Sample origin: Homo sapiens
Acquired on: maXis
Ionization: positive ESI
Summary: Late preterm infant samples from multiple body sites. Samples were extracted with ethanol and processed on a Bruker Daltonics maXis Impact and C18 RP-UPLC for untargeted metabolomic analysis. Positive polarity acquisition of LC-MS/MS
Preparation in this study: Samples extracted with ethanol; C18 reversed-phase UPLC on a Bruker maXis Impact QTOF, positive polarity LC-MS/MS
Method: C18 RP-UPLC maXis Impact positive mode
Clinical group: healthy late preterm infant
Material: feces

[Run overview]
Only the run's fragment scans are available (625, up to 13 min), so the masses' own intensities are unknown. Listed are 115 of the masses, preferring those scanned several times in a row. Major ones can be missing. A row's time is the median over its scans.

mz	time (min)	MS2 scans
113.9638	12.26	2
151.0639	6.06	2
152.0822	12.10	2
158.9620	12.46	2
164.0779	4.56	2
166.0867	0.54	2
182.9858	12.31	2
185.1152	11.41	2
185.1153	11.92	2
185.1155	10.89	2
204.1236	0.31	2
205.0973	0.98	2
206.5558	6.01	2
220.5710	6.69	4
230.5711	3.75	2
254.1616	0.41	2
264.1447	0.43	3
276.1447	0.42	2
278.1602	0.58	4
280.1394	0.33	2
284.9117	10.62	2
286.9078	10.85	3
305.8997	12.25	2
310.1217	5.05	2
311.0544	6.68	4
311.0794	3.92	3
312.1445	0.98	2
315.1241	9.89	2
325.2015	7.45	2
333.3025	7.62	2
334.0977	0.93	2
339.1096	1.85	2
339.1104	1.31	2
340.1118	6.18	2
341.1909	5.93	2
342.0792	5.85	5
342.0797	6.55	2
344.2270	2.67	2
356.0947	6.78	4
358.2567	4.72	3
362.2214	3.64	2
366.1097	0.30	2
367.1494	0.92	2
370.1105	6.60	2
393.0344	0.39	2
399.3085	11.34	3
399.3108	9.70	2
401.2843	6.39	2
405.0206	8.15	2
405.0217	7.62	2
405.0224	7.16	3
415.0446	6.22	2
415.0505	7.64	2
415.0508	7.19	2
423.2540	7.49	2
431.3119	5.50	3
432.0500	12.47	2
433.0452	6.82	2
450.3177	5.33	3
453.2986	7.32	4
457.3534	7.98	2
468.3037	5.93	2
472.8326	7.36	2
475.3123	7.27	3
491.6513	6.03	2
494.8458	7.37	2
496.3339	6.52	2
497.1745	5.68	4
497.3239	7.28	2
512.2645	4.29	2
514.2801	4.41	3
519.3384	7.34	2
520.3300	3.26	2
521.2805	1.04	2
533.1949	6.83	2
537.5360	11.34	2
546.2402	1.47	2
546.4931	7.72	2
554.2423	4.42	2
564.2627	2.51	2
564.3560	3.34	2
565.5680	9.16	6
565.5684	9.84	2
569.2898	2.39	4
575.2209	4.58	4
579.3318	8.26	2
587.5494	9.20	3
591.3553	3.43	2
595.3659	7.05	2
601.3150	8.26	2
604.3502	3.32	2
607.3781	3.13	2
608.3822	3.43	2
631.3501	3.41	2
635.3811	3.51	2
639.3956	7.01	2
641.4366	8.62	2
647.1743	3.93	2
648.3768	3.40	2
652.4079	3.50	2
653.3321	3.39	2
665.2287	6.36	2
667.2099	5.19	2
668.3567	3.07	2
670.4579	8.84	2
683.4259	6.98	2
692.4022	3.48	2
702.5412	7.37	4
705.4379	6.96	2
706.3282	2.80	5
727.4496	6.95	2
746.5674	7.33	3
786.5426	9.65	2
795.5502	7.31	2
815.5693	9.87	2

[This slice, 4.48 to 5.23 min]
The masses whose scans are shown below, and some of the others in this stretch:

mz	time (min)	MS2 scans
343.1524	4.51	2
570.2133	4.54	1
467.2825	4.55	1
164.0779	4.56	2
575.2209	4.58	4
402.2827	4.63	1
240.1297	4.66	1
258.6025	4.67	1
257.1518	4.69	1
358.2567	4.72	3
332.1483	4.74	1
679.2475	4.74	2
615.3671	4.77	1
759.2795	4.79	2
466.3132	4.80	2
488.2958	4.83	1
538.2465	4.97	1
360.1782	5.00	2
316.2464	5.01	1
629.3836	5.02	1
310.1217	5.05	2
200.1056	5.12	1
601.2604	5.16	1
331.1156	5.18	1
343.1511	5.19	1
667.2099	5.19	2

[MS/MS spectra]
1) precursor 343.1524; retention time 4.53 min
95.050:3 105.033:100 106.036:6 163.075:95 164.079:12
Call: Tentatively Di(propylene glycol) dibenzoate, CC(COCC(C)OC(=O)c1ccccc1)OC(=O)c1ccccc1 (C20H22O5, [M+H]+). Confidence 0.61. Class: Benzene and substituted derivatives.
Ranked candidates for C20H22O5 [M+H]+: Di(propylene glycol) dibenzoate, CC(COCC(C)OC(=O)c1ccccc1)OC(=O)c1ccccc1 61%; 2-(2-benzoyloxypropoxy)propyl benzoate, CC(COC(=O)c1ccccc1)OCC(C)OC(=O)c1ccccc1 11%; 3-(3-benzoyloxypropoxy)propyl benzoate, O=C(OCCCOCCCOC(=O)c1ccccc1)c1ccccc1 10%; 2-(1-benzoyloxypropan-2-yloxy)propyl benzoate, CC(COC(=O)c1ccccc1)OC(C)COC(=O)c1ccccc1 9%; other 9%
Assigned peaks: 105.033 C7H5O+; 163.075 C10H11O2+ (loss of C10H12O3)

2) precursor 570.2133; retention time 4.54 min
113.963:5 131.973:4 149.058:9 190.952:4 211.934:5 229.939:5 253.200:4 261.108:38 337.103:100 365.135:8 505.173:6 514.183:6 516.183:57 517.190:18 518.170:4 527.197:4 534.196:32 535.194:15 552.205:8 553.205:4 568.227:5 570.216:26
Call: Losses from the precursor: 2 H2O to 534.196, 3 H2O to 516.183. No confident formula. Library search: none.

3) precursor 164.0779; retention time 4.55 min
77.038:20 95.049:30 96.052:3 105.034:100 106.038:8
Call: The ion is C10H11O2+. What was isolated is the M+1 isotope of that ion. Confidence 0.97.

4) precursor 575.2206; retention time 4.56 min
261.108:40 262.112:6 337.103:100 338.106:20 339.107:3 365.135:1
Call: Ion formula probably C31H36NaO9+. Confidence 0.60.
Assigned peaks: 261.108 C13H18NaO4+

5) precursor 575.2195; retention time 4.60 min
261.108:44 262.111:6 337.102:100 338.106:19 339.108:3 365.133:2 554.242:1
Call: Ion formula probably C31H36NaO9+. Confidence 0.60.
Assigned peaks: 261.108 C13H18NaO4+

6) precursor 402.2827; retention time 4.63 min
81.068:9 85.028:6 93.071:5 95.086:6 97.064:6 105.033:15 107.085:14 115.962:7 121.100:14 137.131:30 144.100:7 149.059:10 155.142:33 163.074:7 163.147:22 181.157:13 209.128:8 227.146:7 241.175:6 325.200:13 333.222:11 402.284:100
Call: The ion is C21H40NO6+. Confidence 0.96.
Assigned peaks: 81.068 C6H9+; 85.028 C4H5O2+; 93.071 C7H9+; 95.086 C7H11+; 97.064 C6H9O+; 105.033 C7H5O+; 107.085 C8H11+; 121.100 C9H13+; 137.131 C10H17+; 149.059 C9H9O2+; 155.142 C10H19O+; 163.074 C10H11O2+; 163.147 C12H19+; 181.157 C12H21O+; 325.200 C18H29O5+; 402.284 precursor

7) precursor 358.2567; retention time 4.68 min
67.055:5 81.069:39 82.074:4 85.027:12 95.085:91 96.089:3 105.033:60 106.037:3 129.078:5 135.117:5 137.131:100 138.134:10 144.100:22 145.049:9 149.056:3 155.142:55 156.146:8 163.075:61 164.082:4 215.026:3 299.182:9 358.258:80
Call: C19H36NO5+; most likely C19H35NO5 as [M+H]+. No structure assigned. Confidence 0.78.
Assigned peaks: 67.055 C5H7+; 81.069 C6H9+; 85.027 C4H5O2+; 95.085 C7H11+; 105.033 C7H5O+; 135.117 C10H15+; 137.131 C10H17+; 144.100 C7H14NO2+; 145.049 C6H9O4+; 155.142 C10H19O+; 163.075 C10H11O2+; 299.182 C16H27O5+ (loss of C3H9N); 358.258 precursor

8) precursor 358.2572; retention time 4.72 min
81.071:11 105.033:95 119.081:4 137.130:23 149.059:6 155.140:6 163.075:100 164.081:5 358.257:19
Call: The ion is C19H36NO5+. A better scan would help confirm this. Confidence 0.98.
Assigned peaks: 81.071 C6H9+; 105.033 C7H5O+; 137.130 C10H17+; 149.059 C9H9O2+; 163.075 C10H11O2+; 358.257 precursor

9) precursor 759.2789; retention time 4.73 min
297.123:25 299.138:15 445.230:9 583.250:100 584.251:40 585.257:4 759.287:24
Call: C39H43N4O12+; most likely C39H42N4O12 as [M+H]+. No structure assigned.

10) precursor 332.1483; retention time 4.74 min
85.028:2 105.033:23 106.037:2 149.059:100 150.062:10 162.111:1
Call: Best structure, with high confidence: Diethylene glycol dibenzoate, O=C(OCCOCCOC(=O)c1ccccc1)c1ccccc1 (C18H18O5, [M+NH4]+). Confidence 0.97. Class: Benzene and substituted derivatives.
Ranked candidates for C18H18O5 [M+NH4]+: Diethylene glycol dibenzoate, O=C(OCCOCCOC(=O)c1ccccc1)c1ccccc1 97%; other 3%
Assigned peaks: 105.033 C7H5O+ benzoyl; 149.059 C9H9O2+ (loss of C9H13NO3)

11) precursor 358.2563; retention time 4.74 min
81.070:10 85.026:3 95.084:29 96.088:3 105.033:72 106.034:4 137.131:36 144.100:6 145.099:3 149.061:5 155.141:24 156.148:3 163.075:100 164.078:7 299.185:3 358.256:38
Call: The ion is C19H36NO5+. Confidence 1.00.
Assigned peaks: 81.070 C6H9+; 95.084 C7H11+; 105.033 C7H5O+; 137.131 C10H17+; 144.100 C7H14NO2+; 149.061 C9H9O2+; 155.141 C10H19O+; 163.075 C10H11O2+; 358.256 precursor

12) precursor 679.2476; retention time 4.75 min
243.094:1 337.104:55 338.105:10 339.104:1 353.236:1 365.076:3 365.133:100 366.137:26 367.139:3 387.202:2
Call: Tentative formulas, best first: C33H44O13P+ 0.19. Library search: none.

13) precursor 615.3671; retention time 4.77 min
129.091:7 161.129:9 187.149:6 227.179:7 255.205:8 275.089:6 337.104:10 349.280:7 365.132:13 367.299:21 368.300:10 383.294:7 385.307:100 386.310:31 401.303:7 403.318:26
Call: C32H55O11+; most likely C32H54O11 as [M+H]+. No structure assigned. Confidence 0.90. Class: Steroids and steroid derivatives.
Assigned peaks: 129.091 C7H13O2+; 187.149 C14H19+; 227.179 C17H23+; 275.089 C15H15O5+; 385.307 C26H41O2+; 401.303 C26H41O3+; 403.318 C26H43O3+

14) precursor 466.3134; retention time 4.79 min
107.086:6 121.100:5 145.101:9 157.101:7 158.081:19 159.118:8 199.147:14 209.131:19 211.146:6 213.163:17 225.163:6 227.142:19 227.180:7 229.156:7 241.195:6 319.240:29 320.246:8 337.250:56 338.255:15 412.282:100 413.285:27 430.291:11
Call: [M+H]+ of glycocholic acid (C26H43NO6); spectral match. CC(CCC(=O)NCC(=O)O)C1CCC2C3C(O)CC4CC(O)CCC4(C)C3CC(O)C12C The spectrum does not separate it from glycohyocholic acid (CC(CCC(=O)NCC(=O)O)C1CCC2C3C(O)C(O)C4CC(O)CCC4(C)C3CCC12C). Belongs to Lipids and lipid-like molecules / Steroids and steroid derivatives.
Assigned peaks: 107.086 C8H11+; 121.100 C9H13+; 145.101 C11H13+; 157.101 C12H13+; 158.081 C7H12NO3+; 159.118 C12H15+; 199.147 C15H19+; 209.131 C16H17+; 211.146 C16H19+; 213.163 C16H21+; 225.163 C17H21+; 227.142 C16H19O+; 227.180 C17H23+; 241.195 C18H25+; 319.240 C24H31+; 337.250 C24H33O+; 412.282 C26H38NO3+ (loss of 3 H2O); 430.291 C26H40NO4+ (loss of 2 H2O)

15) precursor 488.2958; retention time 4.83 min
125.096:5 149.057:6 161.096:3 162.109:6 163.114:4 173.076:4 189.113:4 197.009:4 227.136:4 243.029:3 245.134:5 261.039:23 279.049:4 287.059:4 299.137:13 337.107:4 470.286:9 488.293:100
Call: Elutes with scan 14, and together they fit one molecule, C26H43NO6, as [M+H]+ there and [M+Na]+ here. The ion is then C26H43NNaO6+.

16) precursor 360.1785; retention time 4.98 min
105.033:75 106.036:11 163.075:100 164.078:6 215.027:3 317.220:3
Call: Tentatively Di(propylene glycol) dibenzoate, CC(COCC(C)OC(=O)c1ccccc1)OC(=O)c1ccccc1 (C20H22O5, [M+NH4]+). Confidence 0.63. Class: Benzene and substituted derivatives.
Ranked candidates for C20H22O5 [M+NH4]+: Di(propylene glycol) dibenzoate, CC(COCC(C)OC(=O)c1ccccc1)OC(=O)c1ccccc1 63%; 2-(2-benzoyloxypropoxy)propyl benzoate, CC(COC(=O)c1ccccc1)OCC(C)OC(=O)c1ccccc1 14%; 2-(1-benzoyloxypropan-2-yloxy)propyl benzoate, CC(COC(=O)c1ccccc1)OC(C)COC(=O)c1ccccc1 6%; 3-(3-benzoyloxypropoxy)propyl benzoate, O=C(OCCCOCCCOC(=O)c1ccccc1)c1ccccc1 4%; other 13%
Assigned peaks: 105.033 C7H5O+; 163.075 C10H11O2+ (loss of C10H15NO3)

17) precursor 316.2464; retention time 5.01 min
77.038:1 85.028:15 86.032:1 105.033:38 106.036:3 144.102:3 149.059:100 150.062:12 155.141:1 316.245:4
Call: Ion formula probably C17H34NO4+. Confidence 0.69.
Assigned peaks: 85.028 C4H5O2+; 105.033 C7H5O+; 149.059 C9H9O2+; 316.245 precursor

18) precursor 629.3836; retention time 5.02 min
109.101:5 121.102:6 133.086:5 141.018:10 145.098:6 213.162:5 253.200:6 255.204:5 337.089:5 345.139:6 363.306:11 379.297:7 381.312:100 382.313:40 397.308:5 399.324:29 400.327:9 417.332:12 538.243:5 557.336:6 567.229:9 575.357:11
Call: C33H57O11+; most likely C33H56O11 as [M+H]+. No structure assigned.

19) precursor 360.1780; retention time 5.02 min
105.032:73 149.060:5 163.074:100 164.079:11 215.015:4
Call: Tentatively Di(propylene glycol) dibenzoate, CC(COCC(C)OC(=O)c1ccccc1)OC(=O)c1ccccc1 (C20H22O5, [M+NH4]+). Confidence 0.63. Class: Benzene and substituted derivatives.
Ranked candidates for C20H22O5 [M+NH4]+: Di(propylene glycol) dibenzoate, CC(COCC(C)OC(=O)c1ccccc1)OC(=O)c1ccccc1 63%; 2-(2-benzoyloxypropoxy)propyl benzoate, CC(COC(=O)c1ccccc1)OCC(C)OC(=O)c1ccccc1 14%; 2-(1-benzoyloxypropan-2-yloxy)propyl benzoate, CC(COC(=O)c1ccccc1)OC(C)COC(=O)c1ccccc1 6%; 3-(3-benzoyloxypropoxy)propyl benzoate, O=C(OCCCOCCCOC(=O)c1ccccc1)c1ccccc1 4%; other 13%
Assigned peaks: 105.032 C7H5O+; 149.060 C9H9O2+; 163.074 C10H11O2+ (loss of C10H15NO3)

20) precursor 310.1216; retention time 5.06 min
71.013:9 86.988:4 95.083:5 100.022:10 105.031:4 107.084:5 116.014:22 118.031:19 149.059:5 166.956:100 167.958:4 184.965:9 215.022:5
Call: Ion formula probably C12H25NO4PS+. Confidence 0.67.
Ranked candidates for C12H24NO4PS [M+H]+: CCCCOP(=O)(OCCCC)SC=CC(=O)NC (in silico) 13%; other 87%
Assigned peaks: 86.988 C3H3OS+; 100.022 C4H6NS+; 107.084 C8H11+; 118.031 C4H8NOS+ (loss of C8H17O3P); 166.956 C3H4O4PS+ (loss of C9H21N)

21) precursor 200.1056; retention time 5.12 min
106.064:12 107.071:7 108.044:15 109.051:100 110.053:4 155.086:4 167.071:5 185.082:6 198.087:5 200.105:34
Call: [M+H]+ of C13H13NO; a weak lead is 3-(4-methylanilino)phenol, Cc1ccc(Nc2cccc(O)c2)cc1 or something close to it. Confidence 0.51. Class: Benzene and substituted derivatives.
Assigned peaks: 106.064 C7H8N+ (loss of C6H6O); 108.044 C6H6NO+ (loss of C7H8); 155.086 C12H11+ (loss of CH3NO); 200.105 precursor

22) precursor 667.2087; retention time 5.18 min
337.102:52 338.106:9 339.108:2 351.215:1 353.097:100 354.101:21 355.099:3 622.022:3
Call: Tentative formulas, best first: C27H39O19+ 0.12. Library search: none.

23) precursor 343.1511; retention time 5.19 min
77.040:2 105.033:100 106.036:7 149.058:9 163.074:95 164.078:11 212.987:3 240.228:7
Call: Tentatively Di(propylene glycol) dibenzoate, CC(COCC(C)OC(=O)c1ccccc1)OC(=O)c1ccccc1 (C20H22O5, [M+H]+). Confidence 0.60. Class: Benzene and substituted derivatives.
Ranked candidates for C20H22O5 [M+H]+: Di(propylene glycol) dibenzoate, CC(COCC(C)OC(=O)c1ccccc1)OC(=O)c1ccccc1 60%; 2-(2-benzoyloxypropoxy)propyl benzoate, CC(COC(=O)c1ccccc1)OCC(C)OC(=O)c1ccccc1 11%; 3-(3-benzoyloxypropoxy)propyl benzoate, O=C(OCCCOCCCOC(=O)c1ccccc1)c1ccccc1 10%; 2-(1-benzoyloxypropan-2-yloxy)propyl benzoate, CC(COC(=O)c1ccccc1)OC(C)COC(=O)c1ccccc1 9%; other 10%
Assigned peaks: 105.033 C7H5O+; 149.058 C9H9O2+ (loss of C11H14O3); 163.074 C10H11O2+ (loss of C10H12O3)

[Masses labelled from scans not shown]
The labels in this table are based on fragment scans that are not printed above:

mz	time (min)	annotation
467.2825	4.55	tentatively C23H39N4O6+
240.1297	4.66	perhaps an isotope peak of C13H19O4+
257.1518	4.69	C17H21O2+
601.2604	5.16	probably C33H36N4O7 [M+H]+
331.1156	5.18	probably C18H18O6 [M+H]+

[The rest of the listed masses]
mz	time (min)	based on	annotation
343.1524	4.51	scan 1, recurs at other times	tentatively Di(propylene glycol) dibenzoate, C20H22O5 [M+H]+, usually a lab contaminant (perhaps background, or a peak's tail)
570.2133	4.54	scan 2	unknown
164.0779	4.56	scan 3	perhaps an isotope peak of C10H11O2+
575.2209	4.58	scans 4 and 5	tentatively C31H36NaO9+
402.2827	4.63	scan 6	C21H40NO6+
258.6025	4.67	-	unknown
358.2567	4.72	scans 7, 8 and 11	probably C19H35NO5 [M+H]+
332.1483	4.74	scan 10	Diethylene glycol dibenzoate, C18H18O5 [M+NH4]+, usually a lab contaminant
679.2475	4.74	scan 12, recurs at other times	unknown (perhaps background, or a peak's tail)
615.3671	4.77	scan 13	probably C32H54O11 [M+H]+
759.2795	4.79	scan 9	probably C39H42N4O12 [M+H]+
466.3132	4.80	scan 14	putatively glycocholic acid or an isomer, C26H43NO6 [M+H]+
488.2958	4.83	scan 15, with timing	probably [M+Na]+ of the molecule that gives 466.3132 (putatively glycocholic acid or an isomer)
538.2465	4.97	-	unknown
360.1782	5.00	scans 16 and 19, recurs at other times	tentatively Di(propylene glycol) dibenzoate, C20H22O5 [M+NH4]+, usually a lab contaminant (perhaps background, or a peak's tail)
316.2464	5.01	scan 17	tentatively C17H34NO4+
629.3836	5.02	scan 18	probably C33H56O11 [M+H]+
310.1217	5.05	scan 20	tentatively C12H25NO4PS+
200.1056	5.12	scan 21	tentatively 3-(4-methylanilino)phenol or an isomer, C13H13NO [M+H]+
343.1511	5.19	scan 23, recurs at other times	tentatively Di(propylene glycol) dibenzoate, C20H22O5 [M+H]+, usually a lab contaminant (perhaps background, or a peak's tail)
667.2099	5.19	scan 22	unknown

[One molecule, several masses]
- At 4.80 min, 2 masses probably come from one molecule, putatively glycocholic acid or an isomer (C26H43NO6): 466.3132 [M+H]+ and 488.2958 [M+Na]+.